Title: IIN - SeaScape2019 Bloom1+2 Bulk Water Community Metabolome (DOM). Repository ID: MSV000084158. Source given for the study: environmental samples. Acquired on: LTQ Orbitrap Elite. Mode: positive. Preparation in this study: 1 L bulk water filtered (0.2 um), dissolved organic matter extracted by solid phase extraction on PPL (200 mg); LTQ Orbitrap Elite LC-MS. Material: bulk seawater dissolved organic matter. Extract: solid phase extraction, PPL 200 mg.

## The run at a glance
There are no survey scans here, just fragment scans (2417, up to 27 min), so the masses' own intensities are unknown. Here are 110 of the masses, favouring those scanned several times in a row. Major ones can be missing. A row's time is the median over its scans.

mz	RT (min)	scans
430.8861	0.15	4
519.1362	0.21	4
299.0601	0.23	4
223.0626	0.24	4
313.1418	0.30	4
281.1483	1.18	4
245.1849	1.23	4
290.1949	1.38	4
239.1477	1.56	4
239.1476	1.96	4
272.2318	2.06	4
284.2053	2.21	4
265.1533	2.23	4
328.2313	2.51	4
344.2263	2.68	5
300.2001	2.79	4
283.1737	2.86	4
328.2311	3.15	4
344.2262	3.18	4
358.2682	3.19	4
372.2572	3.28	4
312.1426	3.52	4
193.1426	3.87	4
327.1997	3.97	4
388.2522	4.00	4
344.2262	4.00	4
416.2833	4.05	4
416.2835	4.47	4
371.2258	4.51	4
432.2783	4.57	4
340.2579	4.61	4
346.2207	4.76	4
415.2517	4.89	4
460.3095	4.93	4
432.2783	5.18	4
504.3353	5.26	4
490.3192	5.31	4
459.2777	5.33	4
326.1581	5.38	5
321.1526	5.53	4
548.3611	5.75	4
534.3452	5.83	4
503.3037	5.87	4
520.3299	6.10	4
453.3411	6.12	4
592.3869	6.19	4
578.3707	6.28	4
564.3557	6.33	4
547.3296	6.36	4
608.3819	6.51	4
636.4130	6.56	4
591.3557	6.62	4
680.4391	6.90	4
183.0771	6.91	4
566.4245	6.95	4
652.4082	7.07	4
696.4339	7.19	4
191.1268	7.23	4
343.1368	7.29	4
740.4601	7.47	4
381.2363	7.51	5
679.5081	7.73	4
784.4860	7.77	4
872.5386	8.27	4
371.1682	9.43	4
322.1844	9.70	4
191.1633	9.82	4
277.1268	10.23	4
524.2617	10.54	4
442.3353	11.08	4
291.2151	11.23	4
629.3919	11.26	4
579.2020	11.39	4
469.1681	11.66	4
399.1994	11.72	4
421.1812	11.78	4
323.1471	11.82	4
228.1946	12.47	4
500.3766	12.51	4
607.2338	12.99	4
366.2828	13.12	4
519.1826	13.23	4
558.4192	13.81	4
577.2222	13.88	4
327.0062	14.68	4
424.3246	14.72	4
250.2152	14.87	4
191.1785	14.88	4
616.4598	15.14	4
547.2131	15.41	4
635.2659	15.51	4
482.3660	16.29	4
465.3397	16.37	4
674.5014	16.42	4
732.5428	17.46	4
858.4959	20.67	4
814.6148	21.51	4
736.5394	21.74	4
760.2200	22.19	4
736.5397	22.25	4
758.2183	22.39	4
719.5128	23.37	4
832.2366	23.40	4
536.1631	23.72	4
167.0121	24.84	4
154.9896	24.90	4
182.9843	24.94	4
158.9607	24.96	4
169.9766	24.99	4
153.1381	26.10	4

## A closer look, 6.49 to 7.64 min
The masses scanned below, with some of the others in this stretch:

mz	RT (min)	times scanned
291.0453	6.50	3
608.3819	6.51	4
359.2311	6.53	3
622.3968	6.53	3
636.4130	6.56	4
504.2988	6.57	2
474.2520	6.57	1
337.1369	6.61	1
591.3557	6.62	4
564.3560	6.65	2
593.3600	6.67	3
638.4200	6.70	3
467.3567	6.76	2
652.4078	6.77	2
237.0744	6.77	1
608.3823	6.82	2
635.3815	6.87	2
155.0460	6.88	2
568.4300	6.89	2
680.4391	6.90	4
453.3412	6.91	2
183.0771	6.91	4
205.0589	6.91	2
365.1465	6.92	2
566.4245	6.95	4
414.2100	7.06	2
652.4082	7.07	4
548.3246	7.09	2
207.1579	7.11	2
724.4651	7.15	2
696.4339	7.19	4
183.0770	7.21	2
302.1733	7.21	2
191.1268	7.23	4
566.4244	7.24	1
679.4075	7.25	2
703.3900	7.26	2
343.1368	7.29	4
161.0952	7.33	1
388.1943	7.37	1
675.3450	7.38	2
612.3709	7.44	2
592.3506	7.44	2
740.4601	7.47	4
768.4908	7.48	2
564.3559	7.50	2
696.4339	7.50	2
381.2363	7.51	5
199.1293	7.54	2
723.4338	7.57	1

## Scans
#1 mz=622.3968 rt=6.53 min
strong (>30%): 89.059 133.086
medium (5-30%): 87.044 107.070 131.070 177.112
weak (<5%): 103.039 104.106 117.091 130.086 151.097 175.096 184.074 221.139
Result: Likely formula C27H56O14 ([M+NH4]+, ion C27H60NO14+). Estimated probability 0.95. Likely class: Organooxygen compounds.
Assigned peaks:
- 87.044 C4H7O2+
- 89.059 C4H9O2+
- 107.070 C4H11O3+
- 131.070 C6H11O3+
- 133.086 C6H13O3+
- 177.112 C8H17O4+

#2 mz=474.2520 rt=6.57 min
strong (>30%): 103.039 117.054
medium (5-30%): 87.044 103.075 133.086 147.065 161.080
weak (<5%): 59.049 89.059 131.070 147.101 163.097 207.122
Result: Likely COC(=O)COCCOCCOCCOCCOCCOCCOCCOCC(=O)O (C19H36O12, [M+NH4]+). Estimated probability 0.72. Likely class: Carboxylic acids and derivatives.
Structure candidates for C19H36O12 [M+NH4]+, most likely first:
- COC(=O)COCCOCCOCCOCCOCCOCCOCCOCC(=O)O: 72%
- not listed: 28%
Assigned peaks:
- 59.049 C3H7O+
- 87.044 C4H7O2+
- 89.059 C4H9O2+
- 103.039 C4H7O3+
- 103.075 C5H11O2+
- 117.054 C5H9O3+ (*CCOCC(=O)OC)
- 133.086 C6H13O3+
- 147.065 C6H11O4+
- 161.080 C7H13O4+ (*CCOCCOCC(=O)OC)

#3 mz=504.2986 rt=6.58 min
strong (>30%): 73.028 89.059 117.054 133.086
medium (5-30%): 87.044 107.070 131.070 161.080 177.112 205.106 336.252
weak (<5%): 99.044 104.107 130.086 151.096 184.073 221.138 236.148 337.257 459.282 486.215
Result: Likely formula C21H42O12 ([M+NH4]+, ion C21H46NO12+). Estimated probability 0.91. Likely class: Carboxylic acids and derivatives.
Assigned peaks:
- 73.028 C3H5O2+
- 87.044 C4H7O2+
- 89.059 C4H9O2+
- 107.070 C4H11O3+
- 117.054 C5H9O3+
- 131.070 C6H11O3+
- 133.086 C6H13O3+
- 161.080 C7H13O4+
- 177.112 C8H17O4+
- 205.106 C9H17O5+
- 236.148 C10H22NO5+
- 336.252 C20H34NO3+

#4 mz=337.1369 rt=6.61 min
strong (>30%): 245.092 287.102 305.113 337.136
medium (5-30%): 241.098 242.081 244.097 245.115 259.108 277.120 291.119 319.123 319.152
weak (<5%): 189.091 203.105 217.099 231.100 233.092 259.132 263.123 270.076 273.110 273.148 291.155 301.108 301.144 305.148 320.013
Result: Formula candidates: C16H21N2O6+ 0.48.

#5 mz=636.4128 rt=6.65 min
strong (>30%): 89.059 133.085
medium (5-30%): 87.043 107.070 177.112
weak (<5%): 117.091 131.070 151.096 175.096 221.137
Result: Likely formula C28H58O14 ([M+NH4]+, ion C28H62NO14+). Estimated probability 0.94. Likely class: Organooxygen compounds.
Structure candidates for C28H58O14 [M+NH4]+, most likely first:
- CCOCCOCCOCCOCCOCCOCCOCCOCCOCCOCCOCCOCCOCCO: 19%
- OCCOCCOCCOCCOCCOCCOCCCCOCCOCCOCCOCCOCCOCCO (in silico): 13%
- not listed: 68%
Assigned peaks:
- 87.043 C4H7O2+
- 89.059 C4H9O2+
- 107.070 C4H11O3+
- 131.070 C6H11O3+
- 133.085 C6H13O3+
- 177.112 C8H17O4+

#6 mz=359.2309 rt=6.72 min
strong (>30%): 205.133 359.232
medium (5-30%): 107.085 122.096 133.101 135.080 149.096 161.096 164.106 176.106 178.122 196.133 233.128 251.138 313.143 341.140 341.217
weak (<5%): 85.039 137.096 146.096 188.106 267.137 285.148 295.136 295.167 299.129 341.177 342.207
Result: The ion is C21H31N2O3+. Estimated probability 0.93.
Assigned peaks:
- 107.085 C8H11+
- 122.096 C8H12N+
- 133.101 C10H13+
- 135.080 C9H11O+
- 149.096 C10H13O+
- 161.096 C11H13O+
- 164.106 C10H14NO+
- 176.106 C11H14NO+
- 178.122 C11H16NO+
- 188.106 C12H14NO+
- 196.133 C11H18NO2+
- 205.133 C12H17N2O+
- 233.128 C13H17N2O2+
- 251.138 C13H19N2O3+
- 359.232 C21H31N2O3+ (precursor)

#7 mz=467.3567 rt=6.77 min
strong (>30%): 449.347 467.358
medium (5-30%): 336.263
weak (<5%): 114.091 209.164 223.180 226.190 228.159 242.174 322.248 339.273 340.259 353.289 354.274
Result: Likely formula C25H46N4O4 ([M+H]+, ion C25H47N4O4+). Estimated probability 0.90.
Structure candidates for C25H46N4O4 [M+H]+, most likely first:
- O=C1CCCCCCNC(=O)CCCCCNC(=O)CCCCCNC(=O)CCCCCN1 (in silico): 18%
- not listed: 82%
Assigned peaks:
- 114.091 C6H12NO+
- 209.164 C12H21N2O+
- 223.180 C13H23N2O+
- 226.190 C12H24N3O+
- 242.174 C13H24NO3+
- 322.248 C18H32N3O2+
- 336.263 C19H34N3O2+
- 339.273 C18H35N4O2+
- 354.274 C19H36N3O3+
- 449.347 C25H45N4O3+ loss of H2O
- 467.358 C25H47N4O4+ (precursor)

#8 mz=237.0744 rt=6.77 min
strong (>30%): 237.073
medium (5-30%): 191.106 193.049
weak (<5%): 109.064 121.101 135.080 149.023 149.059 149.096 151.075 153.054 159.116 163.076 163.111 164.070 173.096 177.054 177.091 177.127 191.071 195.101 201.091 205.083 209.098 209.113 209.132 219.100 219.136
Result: Formula candidates: C12H13O5+ 0.92. Top candidate: [M+H]+ of C12H12O5. If C12H13O5+: fragments: 193.049 C10H9O4+, 163.076 C10H11O2+, 149.096 C10H13O+, 149.023 C8H5O3+.

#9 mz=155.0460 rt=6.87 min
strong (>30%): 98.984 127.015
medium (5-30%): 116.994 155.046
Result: The ion is C4H12O4P+. Estimated probability 1.00. Likely class: Organic phosphoric acids and derivatives. May be an in-source fragment.
Assigned peaks:
- 98.984 H4O4P+ loss of C4H8
- 127.015 C2H8O4P+ loss of C2H4
- 155.046 C4H12O4P+ (precursor)

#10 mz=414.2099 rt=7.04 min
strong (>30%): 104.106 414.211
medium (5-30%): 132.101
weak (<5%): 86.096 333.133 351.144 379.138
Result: Small ions: 132.101 C6H14NO2+, 104.106 C5H14NO+. Often a marker: 104.106 (choline); isomers are possible. Formula candidates: C20H32NO8+ 0.87.

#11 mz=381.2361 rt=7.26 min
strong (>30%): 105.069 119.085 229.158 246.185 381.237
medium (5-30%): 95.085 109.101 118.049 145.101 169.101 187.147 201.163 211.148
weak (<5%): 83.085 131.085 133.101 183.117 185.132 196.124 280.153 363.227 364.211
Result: Formula only (level 4): C20H32N2O5, [M+H]+.
Assigned peaks:
- 95.085 C7H11+
- 105.069 C8H9+
- 109.101 C8H13+
- 118.049 C4H8NO3+
- 119.085 C9H11+
- 145.101 C11H13+
- 169.101 C13H13+
- 185.132 C14H17+
- 187.147 C14H19+
- 201.163 C15H21+
- 229.158 C16H21O+
- 246.185 C16H24NO+
- 363.227 C20H31N2O4+ loss of H2O
- 364.211 C20H30NO5+ loss of NH3
- 381.237 C20H33N2O5+ (precursor)

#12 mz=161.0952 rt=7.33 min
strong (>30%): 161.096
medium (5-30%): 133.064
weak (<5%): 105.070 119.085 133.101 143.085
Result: The ion is C11H13O+. Estimated probability 1.00.
Assigned peaks:
- 119.085 C9H11+ loss of C2H2O
- 133.064 C9H9O+ loss of C2H4
- 133.101 C10H13+ loss of CO
- 143.085 C11H11+ loss of H2O
- 161.096 C11H13O+ (precursor)

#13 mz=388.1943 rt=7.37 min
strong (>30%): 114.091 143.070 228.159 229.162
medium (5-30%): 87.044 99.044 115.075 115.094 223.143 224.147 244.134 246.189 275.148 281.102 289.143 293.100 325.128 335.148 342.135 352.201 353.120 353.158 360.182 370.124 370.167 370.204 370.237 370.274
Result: Tentative composition C18H30NO8+. A better scan would help confirm this. Estimated probability 0.81.
Assigned peaks:
- 87.044 C4H7O2+
- 99.044 C5H7O2+
- 115.075 C6H11O2+
- 143.070 C7H11O3+
- 228.159 C12H22NO3+
- 275.148 C13H23O6+
- 289.143 C17H21O4+
- 293.100 C15H17O6+
- 325.128 C16H21O7+
- 335.148 C18H23O6+ loss of 2 H2O + NH3
- 353.158 C18H25O7+ loss of H2O + NH3

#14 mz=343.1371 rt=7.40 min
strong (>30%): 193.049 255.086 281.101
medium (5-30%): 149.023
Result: Likely formula C16H22O8 ([M+H]+, ion C16H23O8+). Estimated probability 1.00. Likely class: Benzene and substituted derivatives.
Structure candidates for C16H22O8 [M+H]+, most likely first:
- bis[2-(2-hydroxyethoxy)ethyl] benzene-1,3-dicarboxylate, O=C(OCCOCCO)c1cccc(C(=O)OCCOCCO)c1: 11%
- bis[2-(2-hydroxyethoxy)ethyl] benzene-1,4-dicarboxylate, O=C(OCCOCCO)c1ccc(C(=O)OCCOCCO)cc1: 10%
- not listed: 79%
Assigned peaks:
- 149.023 C8H5O3+
- 193.049 C10H9O4+
- 255.086 C12H15O6+ loss of C4H8O2
- 281.101 C14H17O6+ loss of C2H6O2

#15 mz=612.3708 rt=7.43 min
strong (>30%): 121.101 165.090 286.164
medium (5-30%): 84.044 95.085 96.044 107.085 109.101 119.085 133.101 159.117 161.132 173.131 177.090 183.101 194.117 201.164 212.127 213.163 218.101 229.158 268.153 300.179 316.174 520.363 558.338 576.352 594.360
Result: The ion is C32H54NO10+. Estimated probability 0.98.
Assigned peaks:
- 84.044 C4H6NO+
- 95.085 C7H11+
- 96.044 C5H6NO+
- 107.085 C8H11+
- 109.101 C8H13+
- 119.085 C9H11+
- 121.101 C9H13+
- 133.101 C10H13+
- 159.117 C12H15+
- 161.132 C12H17+
- 165.090 C10H13O2+
- 173.131 C13H17+
- 177.090 C11H13O2+
- 183.101 C10H15O3+
- 194.117 C11H16NO2+
- 201.164 C15H21+
- 212.127 C11H18NO3+
- 213.163 C16H21+
- 218.101 C9H16NO5+
- 229.158 C16H21O+
- 268.153 C14H22NO4+
- 286.164 C14H24NO5+
- 300.179 C15H26NO5+
- 316.174 C15H26NO6+
- 576.352 C32H50NO8+ loss of 2 H2O
- 594.360 C32H52NO9+ loss of H2O

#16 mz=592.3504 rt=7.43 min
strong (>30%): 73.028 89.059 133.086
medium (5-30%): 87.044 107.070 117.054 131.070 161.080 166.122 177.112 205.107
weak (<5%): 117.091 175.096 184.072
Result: Likely formula C25H50O14 ([M+NH4]+, ion C25H54NO14+). Estimated probability 0.98. Likely class: Carboxylic acids and derivatives.
Structure candidates for C25H50O14 [M+NH4]+, most likely first:
- O=COCCOCCOCCOCCOCCOCCOCCOCCOCCOCCOCCOCCO (in silico): 19%
- COC(=O)COCCOCCOCCOCCOCCOCCOCCOCCOCCOCCOCCO: 5%
- O=C(O)CCOCCOCCOCCOCCOCCOCCOCCOCCOCCOCCOCCO: 4%
- not listed: 72%
Assigned peaks:
- 73.028 C3H5O2+
- 87.044 C4H7O2+
- 89.059 C4H9O2+
- 107.070 C4H11O3+
- 117.054 C5H9O3+
- 131.070 C6H11O3+
- 133.086 C6H13O3+
- 161.080 C7H13O4+
- 166.122 C10H16NO+
- 177.112 C8H17O4+
- 205.107 C9H17O5+

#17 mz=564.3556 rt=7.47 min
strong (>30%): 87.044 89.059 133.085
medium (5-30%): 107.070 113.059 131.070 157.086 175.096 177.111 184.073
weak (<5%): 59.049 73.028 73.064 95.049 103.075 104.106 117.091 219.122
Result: Likely dodecaethylene glycol, OCCOCCOCCOCCOCCOCCOCCOCCOCCOCCOCCOCCO (C24H50O13, [M+NH4]+). Estimated probability 0.85.
Structure candidates for C24H50O13 [M+NH4]+, most likely first:
- dodecaethylene glycol, OCCOCCOCCOCCOCCOCCOCCOCCOCCOCCOCCOCCO: 85%
- not listed: 15%
Assigned peaks:
- 87.044 C4H7O2+
- 89.059 C4H9O2+ (*CCOCCO)
- 107.070 C4H11O3+ (*OCCOCCO)
- 113.059 C6H9O2+
- 117.091 C6H13O2+
- 131.070 C6H11O3+
- 133.085 C6H13O3+ (*CCOCCOCCO)
- 157.086 C8H13O3+
- 175.096 C8H15O4+
- 177.111 C8H17O4+ (*CCOCCOCCOCCO)

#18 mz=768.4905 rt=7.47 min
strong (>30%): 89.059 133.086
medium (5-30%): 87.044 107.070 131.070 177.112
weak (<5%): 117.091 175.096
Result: Likely formula C34H70O17 ([M+NH4]+, ion C34H74NO17+). Estimated probability 0.90. Likely class: Organooxygen compounds.
Structure candidates for C34H70O17 [M+NH4]+, most likely first:
- CCC(CO)(COCCOCCOCCOCCOCCOCCOCCO)COCCOCCOCCOCCOCCOCCOCCO (in silico): 7%
- CCC(COCCOCCOCCOCCO)(COCCOCCOCCOCCOCCO)COCCOCCOCCOCCOCCO (in silico): 4%
- not listed: 89%
Assigned peaks:
- 87.044 C4H7O2+
- 89.059 C4H9O2+
- 107.070 C4H11O3+
- 131.070 C6H11O3+
- 133.086 C6H13O3+
- 177.112 C8H17O4+

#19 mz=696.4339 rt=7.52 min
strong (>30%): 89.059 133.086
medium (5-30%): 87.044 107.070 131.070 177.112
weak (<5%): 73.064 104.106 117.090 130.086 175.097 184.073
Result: Likely HO-PEG15-OH, OCCOCCOCCOCCOCCOCCOCCOCCOCCOCCOCCOCCOCCOCCOCCO (C30H62O16, [M+NH4]+). Estimated probability 0.89. Likely class: Organooxygen compounds.
Structure candidates for C30H62O16 [M+NH4]+, most likely first:
- HO-PEG15-OH, OCCOCCOCCOCCOCCOCCOCCOCCOCCOCCOCCOCCOCCOCCOCCO: 89%
- not listed: 11%
Assigned peaks:
- 87.044 C4H7O2+
- 89.059 C4H9O2+ (*CCOCCO)
- 107.070 C4H11O3+ (*OCCOCCO)
- 131.070 C6H11O3+
- 133.086 C6H13O3+ (*CCOCCOCCO)
- 177.112 C8H17O4+ (*CCOCCOCCOCCO)

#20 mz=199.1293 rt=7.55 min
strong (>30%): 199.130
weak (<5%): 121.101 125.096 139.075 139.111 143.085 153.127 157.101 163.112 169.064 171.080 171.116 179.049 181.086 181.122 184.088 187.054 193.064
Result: Tentative composition C9H20NaO3+. This ion alone may not settle the call.

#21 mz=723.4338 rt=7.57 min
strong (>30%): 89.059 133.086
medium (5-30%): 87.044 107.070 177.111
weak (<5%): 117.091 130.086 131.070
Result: C32H66O17, seen as [M+H]+; assigned to HO-PEG16-OH, OCCOCCOCCOCCOCCOCCOCCOCCOCCOCCOCCOCCOCCOCCOCCOCCO. Estimated probability 0.93. Likely class: Organooxygen compounds.
Structure candidates for C32H66O17 [M+H]+, most likely first:
- HO-PEG16-OH, OCCOCCOCCOCCOCCOCCOCCOCCOCCOCCOCCOCCOCCOCCOCCOCCO: 93%
- not listed: 7%
Assigned peaks:
- 87.044 C4H7O2+
- 89.059 C4H9O2+ (*CCOCCO)
- 107.070 C4H11O3+ (*OCCOCCO)
- 131.070 C6H11O3+
- 133.086 C6H13O3+ (*CCOCCOCCO)
- 177.111 C8H17O4+ (*CCOCCOCCOCCO)

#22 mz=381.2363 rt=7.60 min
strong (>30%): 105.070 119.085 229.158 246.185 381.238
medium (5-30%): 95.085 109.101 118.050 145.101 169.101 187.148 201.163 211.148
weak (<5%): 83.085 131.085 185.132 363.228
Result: Best formula C20H32N2O5 as [M+H]+; not identified further.
Assigned peaks:
- 95.085 C7H11+
- 105.070 C8H9+
- 109.101 C8H13+
- 118.050 C4H8NO3+
- 119.085 C9H11+
- 145.101 C11H13+
- 169.101 C13H13+
- 187.148 C14H19+
- 201.163 C15H21+
- 229.158 C16H21O+
- 246.185 C16H24NO+
- 381.238 C20H33N2O5+ (precursor)

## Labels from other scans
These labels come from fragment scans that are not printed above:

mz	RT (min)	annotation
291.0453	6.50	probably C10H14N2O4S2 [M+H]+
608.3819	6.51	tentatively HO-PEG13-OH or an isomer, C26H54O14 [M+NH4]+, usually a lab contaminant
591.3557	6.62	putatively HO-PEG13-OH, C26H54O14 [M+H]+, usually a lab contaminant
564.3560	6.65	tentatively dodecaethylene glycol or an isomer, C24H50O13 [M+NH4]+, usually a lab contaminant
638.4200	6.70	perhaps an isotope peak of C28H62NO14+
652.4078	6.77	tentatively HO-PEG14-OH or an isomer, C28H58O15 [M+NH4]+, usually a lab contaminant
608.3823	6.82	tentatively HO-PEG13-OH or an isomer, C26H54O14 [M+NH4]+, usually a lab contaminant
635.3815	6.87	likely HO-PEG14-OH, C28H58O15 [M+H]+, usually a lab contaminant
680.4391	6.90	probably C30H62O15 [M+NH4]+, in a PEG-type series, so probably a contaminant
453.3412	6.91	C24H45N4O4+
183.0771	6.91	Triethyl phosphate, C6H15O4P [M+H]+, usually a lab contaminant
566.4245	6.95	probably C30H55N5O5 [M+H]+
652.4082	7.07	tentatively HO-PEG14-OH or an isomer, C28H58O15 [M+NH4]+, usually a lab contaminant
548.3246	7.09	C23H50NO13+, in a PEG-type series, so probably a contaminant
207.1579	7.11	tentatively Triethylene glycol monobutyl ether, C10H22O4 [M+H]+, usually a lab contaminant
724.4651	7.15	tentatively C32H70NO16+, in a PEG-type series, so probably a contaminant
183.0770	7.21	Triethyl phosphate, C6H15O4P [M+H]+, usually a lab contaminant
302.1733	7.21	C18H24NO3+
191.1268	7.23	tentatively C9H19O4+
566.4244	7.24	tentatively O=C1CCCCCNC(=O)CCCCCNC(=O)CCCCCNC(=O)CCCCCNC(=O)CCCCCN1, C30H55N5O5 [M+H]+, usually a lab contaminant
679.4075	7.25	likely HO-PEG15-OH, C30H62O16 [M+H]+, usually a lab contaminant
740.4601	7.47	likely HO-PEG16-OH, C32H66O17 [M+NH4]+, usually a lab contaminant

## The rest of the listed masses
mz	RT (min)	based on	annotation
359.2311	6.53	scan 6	C21H31N2O3+
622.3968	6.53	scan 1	probably C27H56O14 [M+NH4]+, in a PEG-type series, so probably a contaminant
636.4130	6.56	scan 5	probably C28H58O14 [M+NH4]+, in a PEG-type series, so probably a contaminant
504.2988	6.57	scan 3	probably C21H42O12 [M+NH4]+, in a PEG-type series, so probably a contaminant
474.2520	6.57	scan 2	likely COC(=O)COCCOCCOCCOCCOCCOCCOCCOCC(=O)O, C19H36O12 [M+NH4]+, usually a lab contaminant
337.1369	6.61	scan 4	unknown
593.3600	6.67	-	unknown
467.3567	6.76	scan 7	probably C25H46N4O4 [M+H]+
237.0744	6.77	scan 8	unknown
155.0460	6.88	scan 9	C4H12O4P+
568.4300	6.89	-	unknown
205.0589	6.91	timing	probably [M+Na]+ of the molecule that gives 183.0771 (Triethyl phosphate), usually a lab contaminant
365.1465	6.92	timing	probably [2M+H]+ of the molecule that gives 183.0771 (Triethyl phosphate), usually a lab contaminant
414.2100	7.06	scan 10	unknown
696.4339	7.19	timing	probably [M+NH4]+ of the molecule that gives 679.4075 (likely HO-PEG15-OH), usually a lab contaminant
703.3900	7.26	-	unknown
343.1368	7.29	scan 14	probably C16H22O8 [M+H]+
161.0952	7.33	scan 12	C11H13O+
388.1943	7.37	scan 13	tentatively C18H30NO8+
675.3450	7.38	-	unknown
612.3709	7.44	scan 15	C32H54NO10+
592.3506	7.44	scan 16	probably C25H50O14 [M+NH4]+, in a PEG-type series, so probably a contaminant
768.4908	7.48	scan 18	probably C34H70O17 [M+NH4]+, in a PEG-type series, so probably a contaminant
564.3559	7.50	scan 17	likely dodecaethylene glycol, C24H50O13 [M+NH4]+, usually a lab contaminant
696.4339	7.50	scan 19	likely HO-PEG15-OH, C30H62O16 [M+NH4]+, usually a lab contaminant
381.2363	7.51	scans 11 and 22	probably C20H32N2O5 [M+H]+
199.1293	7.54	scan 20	tentatively C9H20NaO3+
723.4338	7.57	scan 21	HO-PEG16-OH, C32H66O17 [M+H]+, usually a lab contaminant

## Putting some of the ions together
- At 6.91 min, 3 masses probably come from one molecule, Triethyl phosphate (C6H15O4P), usually a lab contaminant: 183.0771 [M+H]+, 205.0589 [M+Na]+ and 365.1465 [2M+H]+.
- At 7.25 min, 2 masses probably come from one molecule, likely HO-PEG15-OH (C30H62O16), usually a lab contaminant: 679.4075 [M+H]+ and 696.4339 [M+NH4]+.